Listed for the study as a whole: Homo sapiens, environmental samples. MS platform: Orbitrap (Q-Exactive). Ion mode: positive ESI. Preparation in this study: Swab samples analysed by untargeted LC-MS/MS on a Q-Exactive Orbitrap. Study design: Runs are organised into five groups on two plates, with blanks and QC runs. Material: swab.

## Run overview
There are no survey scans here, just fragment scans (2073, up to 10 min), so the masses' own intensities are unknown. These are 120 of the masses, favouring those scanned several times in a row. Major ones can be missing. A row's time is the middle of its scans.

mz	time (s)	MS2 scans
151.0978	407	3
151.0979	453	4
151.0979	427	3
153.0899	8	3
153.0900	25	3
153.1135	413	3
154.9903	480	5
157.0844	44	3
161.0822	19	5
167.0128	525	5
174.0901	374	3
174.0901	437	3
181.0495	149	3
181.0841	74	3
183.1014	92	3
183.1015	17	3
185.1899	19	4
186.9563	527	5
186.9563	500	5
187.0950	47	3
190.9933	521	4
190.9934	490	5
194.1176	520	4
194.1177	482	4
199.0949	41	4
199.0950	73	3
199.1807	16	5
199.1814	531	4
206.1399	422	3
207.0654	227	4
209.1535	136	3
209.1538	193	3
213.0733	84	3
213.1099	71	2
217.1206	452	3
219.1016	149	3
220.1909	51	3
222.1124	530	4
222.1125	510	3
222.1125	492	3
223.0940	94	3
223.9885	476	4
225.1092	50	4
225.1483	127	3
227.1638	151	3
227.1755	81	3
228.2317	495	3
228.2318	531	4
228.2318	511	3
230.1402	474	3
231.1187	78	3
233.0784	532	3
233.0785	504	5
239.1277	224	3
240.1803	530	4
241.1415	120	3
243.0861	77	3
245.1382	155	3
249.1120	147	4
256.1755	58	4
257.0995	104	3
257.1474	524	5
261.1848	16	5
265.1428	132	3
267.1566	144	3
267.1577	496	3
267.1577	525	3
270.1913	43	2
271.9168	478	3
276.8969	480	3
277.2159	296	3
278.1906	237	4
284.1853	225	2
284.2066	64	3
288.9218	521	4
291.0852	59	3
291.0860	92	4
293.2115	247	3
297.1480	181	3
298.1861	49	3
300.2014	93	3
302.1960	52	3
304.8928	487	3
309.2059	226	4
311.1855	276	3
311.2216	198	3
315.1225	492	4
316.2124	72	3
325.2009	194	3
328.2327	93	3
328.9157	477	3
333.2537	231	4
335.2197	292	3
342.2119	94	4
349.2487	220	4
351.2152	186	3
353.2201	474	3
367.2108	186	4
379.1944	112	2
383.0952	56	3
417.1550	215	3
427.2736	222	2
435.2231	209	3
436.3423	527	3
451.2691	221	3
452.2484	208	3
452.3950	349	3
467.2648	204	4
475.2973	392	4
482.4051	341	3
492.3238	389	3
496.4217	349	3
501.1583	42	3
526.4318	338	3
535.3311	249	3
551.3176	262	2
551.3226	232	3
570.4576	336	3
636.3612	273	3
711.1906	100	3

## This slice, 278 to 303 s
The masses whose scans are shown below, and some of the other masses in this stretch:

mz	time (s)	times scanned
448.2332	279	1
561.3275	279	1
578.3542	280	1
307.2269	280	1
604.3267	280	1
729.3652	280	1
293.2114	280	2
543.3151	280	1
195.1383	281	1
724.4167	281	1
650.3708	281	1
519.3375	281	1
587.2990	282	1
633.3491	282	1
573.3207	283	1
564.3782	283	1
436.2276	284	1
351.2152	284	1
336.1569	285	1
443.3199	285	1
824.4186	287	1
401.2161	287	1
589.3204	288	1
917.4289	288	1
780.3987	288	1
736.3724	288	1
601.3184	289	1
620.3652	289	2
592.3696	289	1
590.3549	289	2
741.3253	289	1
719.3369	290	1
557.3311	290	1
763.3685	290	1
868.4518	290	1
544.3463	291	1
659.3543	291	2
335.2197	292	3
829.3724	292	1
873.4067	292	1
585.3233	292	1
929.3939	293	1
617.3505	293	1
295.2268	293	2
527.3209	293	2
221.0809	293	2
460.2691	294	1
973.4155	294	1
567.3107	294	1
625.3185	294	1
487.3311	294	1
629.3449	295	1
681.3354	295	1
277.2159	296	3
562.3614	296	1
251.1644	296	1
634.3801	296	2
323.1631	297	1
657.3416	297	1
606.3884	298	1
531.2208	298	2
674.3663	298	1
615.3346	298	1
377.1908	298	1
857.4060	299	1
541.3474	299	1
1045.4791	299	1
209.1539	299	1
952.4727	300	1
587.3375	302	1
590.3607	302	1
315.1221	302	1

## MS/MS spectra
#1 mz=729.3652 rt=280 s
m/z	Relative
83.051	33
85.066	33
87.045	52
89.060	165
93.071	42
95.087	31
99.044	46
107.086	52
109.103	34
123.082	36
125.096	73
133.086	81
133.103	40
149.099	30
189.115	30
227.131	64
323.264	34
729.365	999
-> Small ions: 125.096 C8H13O+, 107.086 C8H11+, 99.044 C5H7O2+, 89.060 C4H9O2+, 87.045 C4H7O2+. Possible markers: 89.060 (polyethylene glycol unit).

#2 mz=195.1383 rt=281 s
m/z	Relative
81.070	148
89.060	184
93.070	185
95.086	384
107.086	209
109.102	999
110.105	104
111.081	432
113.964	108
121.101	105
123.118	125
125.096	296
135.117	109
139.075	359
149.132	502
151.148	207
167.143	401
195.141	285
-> Ion C12H19O2+, likely [M+H]+ of C12H18O2; structure open.
Fragment ions: m/z 81.070 C6H9+ | m/z 93.070 C7H9+ | m/z 95.086 C7H11+ | m/z 107.086 C8H11+ loss of C4H8O2 | m/z 109.102 C8H13+ loss of C4H6O2 | m/z 111.081 C7H11O+ loss of C5H8O | m/z 121.101 C9H13+ loss of C3H6O2 | m/z 125.096 C8H13O+ loss of C4H6O | m/z 135.117 C10H15+ loss of C2H4O2 | m/z 139.075 C8H11O2+ loss of C4H8 | m/z 149.132 C11H17+ loss of CH2O2 | m/z 151.148 C11H19+ loss of CO2 | m/z 167.143 C11H19O+ loss of CO

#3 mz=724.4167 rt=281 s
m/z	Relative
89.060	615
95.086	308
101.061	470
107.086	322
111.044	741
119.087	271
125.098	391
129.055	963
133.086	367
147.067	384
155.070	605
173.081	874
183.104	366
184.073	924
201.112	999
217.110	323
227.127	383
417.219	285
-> Small ions: 129.055 C6H9O3+, 111.044 C6H7O2+, 107.086 C8H11+, 95.086 C7H11+, 89.060 C4H9O2+. Possible markers: 89.060 (polyethylene glycol unit).

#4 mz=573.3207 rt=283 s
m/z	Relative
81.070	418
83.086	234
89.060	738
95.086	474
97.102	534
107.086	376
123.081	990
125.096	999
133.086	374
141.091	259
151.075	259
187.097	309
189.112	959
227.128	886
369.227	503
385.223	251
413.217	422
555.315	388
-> Small ions: 125.096 C8H13O+, 123.081 C8H11O+, 107.086 C8H11+, 97.102 C7H13+, 95.086 C7H11+, 89.060 C4H9O2+, 83.086 C6H11+, 81.070 C6H9+. Possible markers: 89.060 (polyethylene glycol unit). Formula candidates: C28H49N2O8S+ 0.14.

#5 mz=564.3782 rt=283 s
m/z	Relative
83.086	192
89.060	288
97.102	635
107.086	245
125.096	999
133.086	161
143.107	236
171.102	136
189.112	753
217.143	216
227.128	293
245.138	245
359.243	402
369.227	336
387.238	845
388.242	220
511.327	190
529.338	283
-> Ion C28H54NO10+, likely [M+NH4]+ of C28H50O10; structure open.
Fragment ions: m/z 83.086 C6H11+ | m/z 89.060 C4H9O2+ | m/z 97.102 C7H13+ | m/z 107.086 C8H11+ | m/z 125.096 C8H13O+ | m/z 143.107 C8H15O2+ | m/z 171.102 C9H15O3+ | m/z 189.112 C9H17O4+ | m/z 217.143 C11H21O4+ | m/z 227.128 C12H19O4+ | m/z 245.138 C12H21O5+ | m/z 359.243 C19H35O6+ | m/z 387.238 C20H35O7+ | m/z 511.327 C28H47O8+ loss of 2 H2O + NH3 | m/z 529.338 C28H49O9+ loss of H2O + NH3

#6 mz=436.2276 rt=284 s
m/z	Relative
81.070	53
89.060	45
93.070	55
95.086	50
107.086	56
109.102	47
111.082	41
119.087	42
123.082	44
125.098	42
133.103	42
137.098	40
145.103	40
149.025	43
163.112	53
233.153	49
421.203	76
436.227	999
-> Small ions: 163.112 C11H15O+, 109.102 C8H13+, 107.086 C8H11+, 95.086 C7H11+, 93.070 C7H9+, 89.060 C4H9O2+, 81.070 C6H9+. Possible markers: 89.060 (polyethylene glycol unit).

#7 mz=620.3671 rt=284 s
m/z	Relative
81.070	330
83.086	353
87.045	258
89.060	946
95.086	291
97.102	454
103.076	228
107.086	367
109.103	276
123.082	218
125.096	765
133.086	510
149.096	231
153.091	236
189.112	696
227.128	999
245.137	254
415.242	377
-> Tentative composition C30H54NO12+. This scan alone may not settle the call.
Fragment ions: m/z 81.070 C6H9+ | m/z 83.086 C6H11+ | m/z 87.045 C4H7O2+ | m/z 89.060 C4H9O2+ | m/z 95.086 C7H11+ | m/z 97.102 C7H13+ | m/z 103.076 C5H11O2+ | m/z 107.086 C8H11+ | m/z 125.096 C8H13O+ | m/z 149.096 C10H13O+ | m/z 153.091 C9H13O2+ | m/z 189.112 C9H17O4+ | m/z 227.128 C12H19O4+ | m/z 245.137 C12H21O5+

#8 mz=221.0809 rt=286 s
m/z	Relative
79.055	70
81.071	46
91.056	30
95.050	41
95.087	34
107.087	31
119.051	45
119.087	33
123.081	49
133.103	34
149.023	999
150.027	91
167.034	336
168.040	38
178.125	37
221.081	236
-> The ion is C12H13O4+. Another ion of the same compound would help confirm this.
Fragment ions: m/z 79.055 C6H7+ | m/z 123.081 C8H11O+ loss of C4H2O3 | m/z 149.023 C8H5O3+ loss of C4H8O | m/z 167.034 C8H7O4+ loss of C4H6 | m/z 221.081 precursor

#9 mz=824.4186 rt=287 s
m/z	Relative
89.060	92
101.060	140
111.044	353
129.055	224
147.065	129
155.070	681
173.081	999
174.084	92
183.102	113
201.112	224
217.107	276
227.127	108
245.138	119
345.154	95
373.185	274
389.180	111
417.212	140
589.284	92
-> Small ions: 111.044 C6H7O2+, 101.060 C5H9O2+, 89.060 C4H9O2+.

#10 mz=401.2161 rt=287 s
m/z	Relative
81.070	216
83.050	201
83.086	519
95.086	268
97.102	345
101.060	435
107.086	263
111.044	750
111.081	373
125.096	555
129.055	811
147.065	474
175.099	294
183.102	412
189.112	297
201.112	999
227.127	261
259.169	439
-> The ion is C20H33O8+.
Fragment ions: m/z 81.070 C6H9+ | m/z 83.050 C5H7O+ | m/z 83.086 C6H11+ | m/z 95.086 C7H11+ | m/z 97.102 C7H13+ | m/z 101.060 C5H9O2+ | m/z 107.086 C8H11+ | m/z 111.044 C6H7O2+ | m/z 111.081 C7H11O+ | m/z 125.096 C8H13O+ | m/z 129.055 C6H9O3+ | m/z 147.065 C6H11O4+ | m/z 183.102 C10H15O3+ | m/z 189.112 C9H17O4+ | m/z 201.112 C10H17O4+ | m/z 227.127 C12H19O4+ | m/z 259.169 C17H23O2+

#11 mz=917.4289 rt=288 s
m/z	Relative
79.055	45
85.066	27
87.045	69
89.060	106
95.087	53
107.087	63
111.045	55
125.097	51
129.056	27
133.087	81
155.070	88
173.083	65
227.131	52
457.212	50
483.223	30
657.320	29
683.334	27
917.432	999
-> Small ions: 89.060 C4H9O2+, 79.055 C6H7+. Possible markers: 89.060 (polyethylene glycol unit).

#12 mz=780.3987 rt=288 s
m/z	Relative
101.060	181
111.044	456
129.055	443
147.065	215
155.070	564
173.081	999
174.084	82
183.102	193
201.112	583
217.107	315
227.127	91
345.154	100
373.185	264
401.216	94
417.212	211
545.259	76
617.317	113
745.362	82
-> Ion C36H62NO17+, likely [M+NH4]+ of C36H58O17; structure open.
Fragment ions: m/z 101.060 C5H9O2+ | m/z 111.044 C6H7O2+ | m/z 129.055 C6H9O3+ | m/z 147.065 C6H11O4+ | m/z 155.070 C8H11O3+ | m/z 173.081 C8H13O4+ | m/z 183.102 C10H15O3+ | m/z 201.112 C10H17O4+ | m/z 217.107 C10H17O5+ | m/z 227.127 C12H19O4+ | m/z 345.154 C16H25O8+ | m/z 373.185 C18H29O8+ | m/z 401.216 C20H33O8+ | m/z 417.212 C20H33O9+ | m/z 545.259 C26H41O12+ | m/z 617.317 C30H49O13+ | m/z 745.362 C36H57O16+ loss of H2O + NH3

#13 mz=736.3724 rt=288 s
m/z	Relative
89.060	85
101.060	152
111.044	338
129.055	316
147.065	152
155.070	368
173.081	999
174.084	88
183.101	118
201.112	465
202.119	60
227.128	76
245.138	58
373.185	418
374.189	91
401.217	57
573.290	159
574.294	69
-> Ion C34H58NO16+, likely [M+NH4]+ of C34H54O16; structure open. Class: Carboxylic acids and derivatives.
Fragment ions: m/z 89.060 C4H9O2+ | m/z 101.060 C5H9O2+ | m/z 111.044 C6H7O2+ | m/z 129.055 C6H9O3+ | m/z 147.065 C6H11O4+ | m/z 155.070 C8H11O3+ | m/z 173.081 C8H13O4+ | m/z 183.101 C10H15O3+ | m/z 201.112 C10H17O4+ | m/z 227.128 C12H19O4+ | m/z 245.138 C12H21O5+ | m/z 373.185 C18H29O8+ | m/z 401.217 C20H33O8+ | m/z 573.290 C28H45O12+

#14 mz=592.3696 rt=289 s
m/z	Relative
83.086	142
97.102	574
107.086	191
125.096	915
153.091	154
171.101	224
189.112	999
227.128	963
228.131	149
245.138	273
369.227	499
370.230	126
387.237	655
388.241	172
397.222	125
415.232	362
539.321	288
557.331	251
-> Ion C29H54NO11+, likely [M+NH4]+ of C29H50O11; structure open.
Fragment ions: m/z 83.086 C6H11+ | m/z 97.102 C7H13+ | m/z 107.086 C8H11+ | m/z 125.096 C8H13O+ | m/z 153.091 C9H13O2+ | m/z 171.101 C9H15O3+ | m/z 189.112 C9H17O4+ | m/z 227.128 C12H19O4+ | m/z 245.138 C12H21O5+ | m/z 369.227 C20H33O6+ | m/z 387.237 C20H35O7+ | m/z 415.232 C21H35O8+ | m/z 539.321 C29H47O9+ loss of 2 H2O + NH3 | m/z 557.331 C29H49O10+ loss of H2O + NH3

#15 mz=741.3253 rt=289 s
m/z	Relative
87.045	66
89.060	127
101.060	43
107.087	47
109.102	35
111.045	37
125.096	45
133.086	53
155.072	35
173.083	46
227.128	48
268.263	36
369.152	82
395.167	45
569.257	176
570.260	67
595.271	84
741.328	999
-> Appears at about the same time as scan 13, and together they fit one molecule, C34H54O16, as [M+NH4]+ there and [M+Na]+ here. Without that clue: Losses from the precursor: C6H10O4 to 595.271. Small ions: 125.096 C8H13O+, 111.045 C6H7O2+, 109.102 C8H13+, 101.060 C5H9O2+, 89.060 C4H9O2+, 87.045 C4H7O2+. Possible markers: 89.060 (polyethylene glycol unit).

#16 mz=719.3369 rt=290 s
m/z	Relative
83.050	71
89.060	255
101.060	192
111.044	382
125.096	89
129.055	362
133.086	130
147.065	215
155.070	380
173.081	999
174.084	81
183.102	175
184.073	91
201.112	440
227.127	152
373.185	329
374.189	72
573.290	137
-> Small ions: 125.096 C8H13O+, 111.044 C6H7O2+, 101.060 C5H9O2+, 89.060 C4H9O2+, 83.050 C5H7O+. Possible markers: 89.060 (polyethylene glycol unit).

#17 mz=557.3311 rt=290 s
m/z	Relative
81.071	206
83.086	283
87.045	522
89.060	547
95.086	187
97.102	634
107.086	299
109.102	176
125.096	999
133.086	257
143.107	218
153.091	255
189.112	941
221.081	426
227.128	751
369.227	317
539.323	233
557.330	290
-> Appears at about the same time as scan 14, and the two masses fit one molecule, C29H50O11, as [M+NH4]+ there and [M+H-H2O]+ here. The ion is then C29H49O10+.
Fragment ions: m/z 81.071 C6H9+ | m/z 83.086 C6H11+ | m/z 87.045 C4H7O2+ | m/z 89.060 C4H9O2+ | m/z 95.086 C7H11+ | m/z 97.102 C7H13+ | m/z 107.086 C8H11+ | m/z 109.102 C8H13+ | m/z 125.096 C8H13O+ | m/z 143.107 C8H15O2+ | m/z 153.091 C9H13O2+ | m/z 189.112 C9H17O4+ | m/z 221.081 C12H13O4+ | m/z 227.128 C12H19O4+ | m/z 369.227 C20H33O6+ | m/z 539.323 C29H47O9+ loss of H2O | m/z 557.330 precursor

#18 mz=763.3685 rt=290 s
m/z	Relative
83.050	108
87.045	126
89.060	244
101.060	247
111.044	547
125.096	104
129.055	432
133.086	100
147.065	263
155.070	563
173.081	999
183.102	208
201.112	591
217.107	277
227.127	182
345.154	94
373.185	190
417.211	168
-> Small ions: 129.055 C6H9O3+, 125.096 C8H13O+, 111.044 C6H7O2+, 101.060 C5H9O2+, 89.060 C4H9O2+, 87.045 C4H7O2+, 83.050 C5H7O+. Possible markers: 89.060 (polyethylene glycol unit).

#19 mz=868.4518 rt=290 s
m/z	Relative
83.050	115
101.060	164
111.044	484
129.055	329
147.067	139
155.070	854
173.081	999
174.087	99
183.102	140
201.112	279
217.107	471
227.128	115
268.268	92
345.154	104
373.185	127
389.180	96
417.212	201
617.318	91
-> Small ions: 129.055 C6H9O3+, 111.044 C6H7O2+, 101.060 C5H9O2+, 83.050 C5H7O+.

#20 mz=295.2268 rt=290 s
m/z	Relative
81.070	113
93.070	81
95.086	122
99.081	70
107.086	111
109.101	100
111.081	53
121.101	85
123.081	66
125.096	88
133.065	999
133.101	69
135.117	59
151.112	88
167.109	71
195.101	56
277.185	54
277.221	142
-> Ion C18H31O3+, likely [M+H]+ of C18H30O3; structure open.
Fragment ions: m/z 81.070 C6H9+ | m/z 93.070 C7H9+ | m/z 95.086 C7H11+ | m/z 99.081 C6H11O+ | m/z 107.086 C8H11+ | m/z 109.101 C8H13+ | m/z 111.081 C7H11O+ | m/z 121.101 C9H13+ | m/z 123.081 C8H11O+ | m/z 125.096 C8H13O+ | m/z 133.065 C9H9O+ | m/z 135.117 C10H15+ | m/z 151.112 C10H15O+ | m/z 195.101 C11H15O3+

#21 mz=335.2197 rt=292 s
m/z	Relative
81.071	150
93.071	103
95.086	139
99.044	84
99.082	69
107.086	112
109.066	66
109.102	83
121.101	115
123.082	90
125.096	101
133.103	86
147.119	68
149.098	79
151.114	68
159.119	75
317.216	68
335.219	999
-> Small ions: 125.096 C8H13O+, 121.101 C9H13+, 109.102 C8H13+, 107.086 C8H11+, 99.044 C5H7O2+, 95.086 C7H11+, 81.071 C6H9+.

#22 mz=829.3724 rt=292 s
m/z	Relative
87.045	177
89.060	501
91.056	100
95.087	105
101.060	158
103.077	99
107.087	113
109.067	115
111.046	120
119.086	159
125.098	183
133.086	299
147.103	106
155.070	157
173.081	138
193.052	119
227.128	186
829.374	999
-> Small ions: 119.086 C9H11+, 101.060 C5H9O2+, 89.060 C4H9O2+, 87.045 C4H7O2+. Possible markers: 89.060 (polyethylene glycol unit).

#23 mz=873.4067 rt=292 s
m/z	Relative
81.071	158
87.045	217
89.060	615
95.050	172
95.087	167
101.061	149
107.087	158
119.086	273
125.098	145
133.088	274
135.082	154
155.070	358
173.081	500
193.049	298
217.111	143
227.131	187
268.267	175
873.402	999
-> Small ions: 155.070 C8H11O3+, 119.086 C9H11+, 89.060 C4H9O2+. Possible markers: 89.060 (polyethylene glycol unit).

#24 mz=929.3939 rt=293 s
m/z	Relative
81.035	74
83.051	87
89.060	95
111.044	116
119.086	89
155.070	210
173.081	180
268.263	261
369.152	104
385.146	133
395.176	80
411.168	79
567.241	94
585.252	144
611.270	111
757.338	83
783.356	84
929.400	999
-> Small ions: 119.086 C9H11+, 111.044 C6H7O2+, 89.060 C4H9O2+. Possible markers: 89.060 (polyethylene glycol unit).

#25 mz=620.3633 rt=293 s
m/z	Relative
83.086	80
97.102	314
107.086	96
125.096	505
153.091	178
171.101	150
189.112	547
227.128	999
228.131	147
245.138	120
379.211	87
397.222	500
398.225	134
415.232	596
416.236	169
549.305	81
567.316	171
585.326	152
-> Tentative composition C30H54NO12+.
Fragment ions: m/z 83.086 C6H11+ | m/z 97.102 C7H13+ | m/z 107.086 C8H11+ | m/z 125.096 C8H13O+ | m/z 153.091 C9H13O2+ | m/z 171.101 C9H15O3+ | m/z 189.112 C9H17O4+ | m/z 227.128 C12H19O4+ | m/z 245.138 C12H21O5+ | m/z 397.222 C21H33O7+ | m/z 415.232 C21H35O8+ | m/z 549.305 C30H45O9+ | m/z 567.316 C30H47O10+ loss of 2 H2O + NH3 | m/z 585.326 C30H49O11+ loss of H2O + NH3

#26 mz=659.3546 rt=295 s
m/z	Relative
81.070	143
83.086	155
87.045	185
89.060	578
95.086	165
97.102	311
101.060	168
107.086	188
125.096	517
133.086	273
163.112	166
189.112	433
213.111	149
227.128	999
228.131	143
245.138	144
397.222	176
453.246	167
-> Small ions: 125.096 C8H13O+, 107.086 C8H11+, 101.060 C5H9O2+, 97.102 C7H13+, 95.086 C7H11+, 89.060 C4H9O2+, 87.045 C4H7O2+, 83.086 C6H11+, 81.070 C6H9+. Possible markers: 89.060 (polyethylene glycol unit). Formula candidates: C38H52NaO8+ 0.09; C35H51N2O10+ 0.09.

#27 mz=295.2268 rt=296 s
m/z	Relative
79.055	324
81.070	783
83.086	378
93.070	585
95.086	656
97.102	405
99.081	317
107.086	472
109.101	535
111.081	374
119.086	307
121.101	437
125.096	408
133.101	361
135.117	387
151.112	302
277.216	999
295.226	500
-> The ion is C18H31O3+.
Fragment ions: m/z 79.055 C6H7+ | m/z 81.070 C6H9+ | m/z 83.086 C6H11+ | m/z 93.070 C7H9+ | m/z 95.086 C7H11+ | m/z 97.102 C7H13+ | m/z 99.081 C6H11O+ | m/z 107.086 C8H11+ | m/z 109.101 C8H13+ | m/z 111.081 C7H11O+ | m/z 119.086 C9H11+ | m/z 121.101 C9H13+ | m/z 125.096 C8H13O+ | m/z 135.117 C10H15+ | m/z 151.112 C10H15O+ | m/z 277.216 C18H29O2+ loss of H2O | m/z 295.226 precursor

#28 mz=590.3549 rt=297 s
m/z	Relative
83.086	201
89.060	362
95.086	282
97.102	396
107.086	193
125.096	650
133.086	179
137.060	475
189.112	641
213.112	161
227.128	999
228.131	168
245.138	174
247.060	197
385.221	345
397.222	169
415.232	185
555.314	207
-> Tentative composition C29H52NO11+.
Fragment ions: m/z 83.086 C6H11+ | m/z 89.060 C4H9O2+ | m/z 95.086 C7H11+ | m/z 97.102 C7H13+ | m/z 107.086 C8H11+ | m/z 125.096 C8H13O+ | m/z 137.060 C8H9O2+ | m/z 189.112 C9H17O4+ | m/z 213.112 C11H17O4+ | m/z 227.128 C12H19O4+ | m/z 245.138 C12H21O5+ | m/z 247.060 C13H11O5+ | m/z 385.221 C20H33O7+ | m/z 397.222 C21H33O7+ | m/z 415.232 C21H35O8+ | m/z 555.314 C29H47O10+ loss of H2O + NH3

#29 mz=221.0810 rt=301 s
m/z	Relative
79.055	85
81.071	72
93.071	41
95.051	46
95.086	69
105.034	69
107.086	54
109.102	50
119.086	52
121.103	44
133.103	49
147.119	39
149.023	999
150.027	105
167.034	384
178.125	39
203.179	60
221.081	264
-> The ion is C12H13O4+.
Fragment ions: m/z 79.055 C6H7+ | m/z 81.071 C6H9+ | m/z 105.034 C7H5O+ | m/z 107.086 C8H11+ | m/z 119.086 C9H11+ | m/z 149.023 C8H5O3+ loss of C4H8O | m/z 167.034 C8H7O4+ loss of C4H6 | m/z 221.081 precursor

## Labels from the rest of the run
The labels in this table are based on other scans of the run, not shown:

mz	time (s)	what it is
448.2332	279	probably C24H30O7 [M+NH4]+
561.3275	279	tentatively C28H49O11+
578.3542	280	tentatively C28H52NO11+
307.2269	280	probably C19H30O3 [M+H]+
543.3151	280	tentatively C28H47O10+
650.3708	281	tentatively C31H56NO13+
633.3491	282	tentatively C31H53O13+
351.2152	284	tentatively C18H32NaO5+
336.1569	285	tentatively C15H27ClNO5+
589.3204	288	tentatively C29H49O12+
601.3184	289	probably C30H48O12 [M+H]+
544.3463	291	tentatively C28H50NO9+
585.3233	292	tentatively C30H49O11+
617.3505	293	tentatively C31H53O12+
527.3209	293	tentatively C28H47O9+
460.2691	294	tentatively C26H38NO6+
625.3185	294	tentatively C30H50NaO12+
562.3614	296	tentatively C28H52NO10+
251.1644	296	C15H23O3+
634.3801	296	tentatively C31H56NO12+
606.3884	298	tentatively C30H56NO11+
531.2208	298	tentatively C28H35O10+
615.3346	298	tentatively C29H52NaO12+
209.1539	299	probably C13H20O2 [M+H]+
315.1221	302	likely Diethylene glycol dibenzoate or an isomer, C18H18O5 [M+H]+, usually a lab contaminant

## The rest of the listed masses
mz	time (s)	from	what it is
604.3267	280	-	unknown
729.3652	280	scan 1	unknown
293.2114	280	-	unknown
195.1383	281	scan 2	probably C12H18O2 [M+H]+
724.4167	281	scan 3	unknown
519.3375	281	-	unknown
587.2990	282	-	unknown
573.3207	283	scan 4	unknown
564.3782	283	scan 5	probably C28H50O10 [M+NH4]+
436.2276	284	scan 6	unknown
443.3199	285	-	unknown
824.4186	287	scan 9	unknown
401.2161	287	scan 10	C20H33O8+
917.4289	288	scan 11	unknown
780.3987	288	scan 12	probably C36H58O17 [M+NH4]+
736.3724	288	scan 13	probably C34H54O16 [M+NH4]+
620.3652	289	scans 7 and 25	tentatively C30H54NO12+
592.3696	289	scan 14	probably C29H50O11 [M+NH4]+
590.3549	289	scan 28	tentatively C29H52NO11+
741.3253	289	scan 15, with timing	probably [M+Na]+ of the molecule that gives 736.3724 (C34H54O16)
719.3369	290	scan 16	unknown
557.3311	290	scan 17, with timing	probably [M+H-H2O]+ of the molecule that gives 592.3696 (C29H50O11)
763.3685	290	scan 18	unknown
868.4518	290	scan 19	unknown
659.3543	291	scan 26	unknown
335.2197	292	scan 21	unknown
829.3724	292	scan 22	unknown
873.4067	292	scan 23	unknown
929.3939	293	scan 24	unknown
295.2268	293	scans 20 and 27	probably C18H30O3 [M+H]+
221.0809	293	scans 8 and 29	probably C12H13O4+
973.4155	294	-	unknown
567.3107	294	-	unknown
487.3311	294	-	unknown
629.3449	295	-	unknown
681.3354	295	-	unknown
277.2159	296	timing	probably [M+H-H2O]+ of the molecule that gives 295.2268 (C18H30O3)
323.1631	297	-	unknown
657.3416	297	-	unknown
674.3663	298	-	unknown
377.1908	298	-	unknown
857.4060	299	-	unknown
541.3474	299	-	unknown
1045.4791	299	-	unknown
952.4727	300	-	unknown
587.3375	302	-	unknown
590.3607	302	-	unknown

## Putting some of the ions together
- At 288 s, 2 masses probably come from one molecule, C34H54O16: 736.3724 [M+NH4]+ and 741.3253 [M+Na]+.
- At 289 s, 2 masses probably come from one molecule, C29H50O11: 592.3696 [M+NH4]+ and 557.3311 [M+H-H2O]+.
- At 293 s, 2 masses probably come from one molecule, C18H30O3: 295.2268 [M+H]+ and 277.2159 [M+H-H2O]+.